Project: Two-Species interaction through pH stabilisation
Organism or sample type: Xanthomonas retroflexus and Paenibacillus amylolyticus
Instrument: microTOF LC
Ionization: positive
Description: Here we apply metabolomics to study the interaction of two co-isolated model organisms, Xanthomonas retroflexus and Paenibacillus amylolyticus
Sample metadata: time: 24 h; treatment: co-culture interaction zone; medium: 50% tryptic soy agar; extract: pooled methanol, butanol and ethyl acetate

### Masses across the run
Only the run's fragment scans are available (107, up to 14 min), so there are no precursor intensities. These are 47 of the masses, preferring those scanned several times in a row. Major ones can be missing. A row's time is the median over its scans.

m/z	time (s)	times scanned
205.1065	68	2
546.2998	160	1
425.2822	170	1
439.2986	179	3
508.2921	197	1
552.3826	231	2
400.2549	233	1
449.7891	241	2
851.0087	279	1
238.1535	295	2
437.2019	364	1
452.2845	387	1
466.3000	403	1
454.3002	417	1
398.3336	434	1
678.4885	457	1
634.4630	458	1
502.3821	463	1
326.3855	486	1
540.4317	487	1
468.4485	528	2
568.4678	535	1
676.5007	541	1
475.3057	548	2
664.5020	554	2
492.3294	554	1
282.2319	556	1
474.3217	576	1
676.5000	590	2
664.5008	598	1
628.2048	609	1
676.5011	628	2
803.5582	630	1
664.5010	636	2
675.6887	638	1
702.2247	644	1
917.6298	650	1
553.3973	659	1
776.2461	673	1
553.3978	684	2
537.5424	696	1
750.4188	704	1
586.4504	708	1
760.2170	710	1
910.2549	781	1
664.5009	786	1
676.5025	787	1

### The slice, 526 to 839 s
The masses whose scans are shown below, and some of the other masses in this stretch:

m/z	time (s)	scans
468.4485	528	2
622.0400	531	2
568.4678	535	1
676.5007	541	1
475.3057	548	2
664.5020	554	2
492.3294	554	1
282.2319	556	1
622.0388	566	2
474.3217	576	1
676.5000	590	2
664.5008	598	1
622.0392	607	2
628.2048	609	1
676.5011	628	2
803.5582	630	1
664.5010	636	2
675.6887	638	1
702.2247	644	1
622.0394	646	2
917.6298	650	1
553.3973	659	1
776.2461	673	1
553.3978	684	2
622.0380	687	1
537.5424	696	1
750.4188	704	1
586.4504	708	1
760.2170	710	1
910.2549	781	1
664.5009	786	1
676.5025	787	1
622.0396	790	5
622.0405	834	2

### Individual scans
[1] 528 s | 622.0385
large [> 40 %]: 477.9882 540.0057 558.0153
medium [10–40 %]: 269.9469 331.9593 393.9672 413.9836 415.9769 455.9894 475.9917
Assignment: Reads as inorganic or metal-containing ion. This scan alone may not settle the call. (p = 0.78)

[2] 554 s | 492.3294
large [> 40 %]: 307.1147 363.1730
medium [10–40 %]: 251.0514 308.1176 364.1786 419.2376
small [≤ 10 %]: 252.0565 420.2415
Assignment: Tentatively bis(2,4-ditert-butylphenyl) hydrogen phosphate, CC(C)(C)c1ccc(OP(=O)(O)Oc2ccc(C(C)(C)C)cc2C(C)(C)C)c(C(C)(C)C)c1 (C28H43O4P, [M+NH4]+). (p = 0.64).
Peaks: 307.1147 C16H20O4P+; 363.1730 C20H28O4P+; 419.2376 C24H36O4P+ (C4H11N lost)
Ranked candidates for C28H43O4P [M+NH4]+: bis(2,4-ditert-butylphenyl) hydrogen phosphate, CC(C)(C)c1ccc(OP(=O)(O)Oc2ccc(C(C)(C)C)cc2C(C)(C)C)c(C(C)(C)C)c1: 64%; bis(2,6-ditert-butylphenyl) hydrogen phosphate, CC(C)(C)c1cccc(C(C)(C)C)c1OP(=O)(O)Oc1c(C(C)(C)C)cccc1C(C)(C)C: 4%; bis(3,5-ditert-butylphenyl) hydrogen phosphate, CC(C)(C)c1cc(OP(=O)(O)Oc2cc(C(C)(C)C)cc(C(C)(C)C)c2)cc(C(C)(C)C)c1: 3%; something else: 29%

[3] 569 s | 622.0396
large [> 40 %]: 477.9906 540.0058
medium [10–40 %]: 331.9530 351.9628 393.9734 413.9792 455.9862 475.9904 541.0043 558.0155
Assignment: Reads as inorganic or metal-containing ion. This scan alone may not settle the call. (p = 0.78)

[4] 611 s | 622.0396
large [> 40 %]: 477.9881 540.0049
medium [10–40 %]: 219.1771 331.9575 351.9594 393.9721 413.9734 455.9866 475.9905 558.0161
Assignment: Reads as inorganic or metal-containing ion. This scan alone may not settle the call. (p = 0.78)

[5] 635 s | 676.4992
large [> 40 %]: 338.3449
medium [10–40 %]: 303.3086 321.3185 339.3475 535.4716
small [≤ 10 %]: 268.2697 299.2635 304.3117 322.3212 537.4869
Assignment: Tentative composition C36H71NO8P+. (p = 0.86). Likely class: Glycerophospholipids. This scan alone may not settle the call.
Peaks: 303.3086 C22H39+; 321.3185 C22H41O+; 338.3449 C22H44NO+; 535.4716 C34H63O4+

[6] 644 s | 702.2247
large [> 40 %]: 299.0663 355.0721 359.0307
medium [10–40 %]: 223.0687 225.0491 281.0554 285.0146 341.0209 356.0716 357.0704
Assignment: Reads as siloxane background ion. This scan alone may not settle the call. (p = 0.85)

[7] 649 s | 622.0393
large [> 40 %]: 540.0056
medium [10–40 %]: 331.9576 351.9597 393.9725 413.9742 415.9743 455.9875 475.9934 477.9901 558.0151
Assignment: Reads as inorganic or metal-containing ion. This scan alone may not settle the call. (p = 0.78)

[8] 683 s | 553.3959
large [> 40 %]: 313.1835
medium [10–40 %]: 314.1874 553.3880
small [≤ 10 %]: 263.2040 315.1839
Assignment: Tentative composition C30H58NaO5S+. This scan alone may not settle the call. (p = 0.61).
Ranked candidates for C30H58O5S [M+Na]+: Didodecyl 3,3'-sulphinylbispropionate, CCCCCCCCCCCCOC(=O)CC[S+]([O-])CCC(=O)OCCCCCCCCCCCC: 20%; something else: 80%

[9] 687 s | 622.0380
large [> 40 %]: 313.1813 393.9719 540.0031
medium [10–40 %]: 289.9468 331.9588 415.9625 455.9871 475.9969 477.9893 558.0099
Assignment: Reads as inorganic or metal-containing ion. This scan alone may not settle the call. (p = 0.77)

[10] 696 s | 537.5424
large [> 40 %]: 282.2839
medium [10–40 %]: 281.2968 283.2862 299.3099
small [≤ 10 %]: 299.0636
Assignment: Tentatively N-[2-(hexadecanoylamino)ethyl]hexadecanamide, CCCCCCCCCCCCCCCC(=O)NCCNC(=O)CCCCCCCCCCCCCCC or a related isomer (C34H68N2O2, [M+H]+). (p = 0.68). Likely class: Fatty Acyls.
Peaks: 281.2968 C18H37N2+; 282.2839 C18H36NO+; 299.3099 C18H39N2O+

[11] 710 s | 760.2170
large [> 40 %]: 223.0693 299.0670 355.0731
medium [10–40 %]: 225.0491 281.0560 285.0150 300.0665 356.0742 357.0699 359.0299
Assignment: Reads as siloxane background ion. This scan alone may not settle the call. (p = 0.93)

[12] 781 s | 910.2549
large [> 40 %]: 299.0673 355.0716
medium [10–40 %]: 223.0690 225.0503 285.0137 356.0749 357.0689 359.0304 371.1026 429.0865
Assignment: Reads as siloxane background ion. (p = 0.95)

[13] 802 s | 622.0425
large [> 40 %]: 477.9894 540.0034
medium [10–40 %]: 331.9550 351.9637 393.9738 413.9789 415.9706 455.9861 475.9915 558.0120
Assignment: Reads as inorganic or metal-containing ion. This scan alone may not settle the call. (p = 0.75)

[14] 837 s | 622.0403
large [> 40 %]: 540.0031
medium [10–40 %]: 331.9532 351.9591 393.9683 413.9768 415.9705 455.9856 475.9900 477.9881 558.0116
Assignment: Reads as inorganic or metal-containing ion. This scan alone may not settle the call. (p = 0.65)

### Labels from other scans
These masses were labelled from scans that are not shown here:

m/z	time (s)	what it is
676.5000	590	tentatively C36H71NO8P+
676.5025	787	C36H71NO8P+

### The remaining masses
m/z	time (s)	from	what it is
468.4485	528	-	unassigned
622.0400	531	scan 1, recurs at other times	probably an inorganic or metal-containing ion (perhaps background, or a peak's tail)
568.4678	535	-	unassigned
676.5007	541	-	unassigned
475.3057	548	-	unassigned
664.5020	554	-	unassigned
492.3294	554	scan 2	tentatively bis(2,4-ditert-butylphenyl) hydrogen phosphate, C28H43O4P [M+NH4]+, usually a lab contaminant
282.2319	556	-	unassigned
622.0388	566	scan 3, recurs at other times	probably an inorganic or metal-containing ion (perhaps background, or a peak's tail)
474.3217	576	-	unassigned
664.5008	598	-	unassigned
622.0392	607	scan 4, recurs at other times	probably an inorganic or metal-containing ion (perhaps background, or a peak's tail)
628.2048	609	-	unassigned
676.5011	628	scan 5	tentatively C36H71NO8P+
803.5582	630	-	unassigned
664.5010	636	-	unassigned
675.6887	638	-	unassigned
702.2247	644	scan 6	probably a siloxane background ion
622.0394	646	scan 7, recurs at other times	probably an inorganic or metal-containing ion (perhaps background, or a peak's tail)
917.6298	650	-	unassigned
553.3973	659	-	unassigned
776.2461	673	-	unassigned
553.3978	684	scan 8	tentatively C30H58NaO5S+
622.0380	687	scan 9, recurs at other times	probably an inorganic or metal-containing ion (perhaps background, or a peak's tail)
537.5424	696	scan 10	tentatively N-[2-(hexadecanoylamino)ethyl]hexadecanamide or an isomer, C34H68N2O2 [M+H]+, usually a lab contaminant
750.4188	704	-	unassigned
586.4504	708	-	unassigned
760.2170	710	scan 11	probably a siloxane background ion
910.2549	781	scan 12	probably a siloxane background ion
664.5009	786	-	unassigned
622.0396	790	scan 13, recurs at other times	probably an inorganic or metal-containing ion (perhaps background, or a peak's tail)
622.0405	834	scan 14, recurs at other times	probably an inorganic or metal-containing ion (perhaps background, or a peak's tail)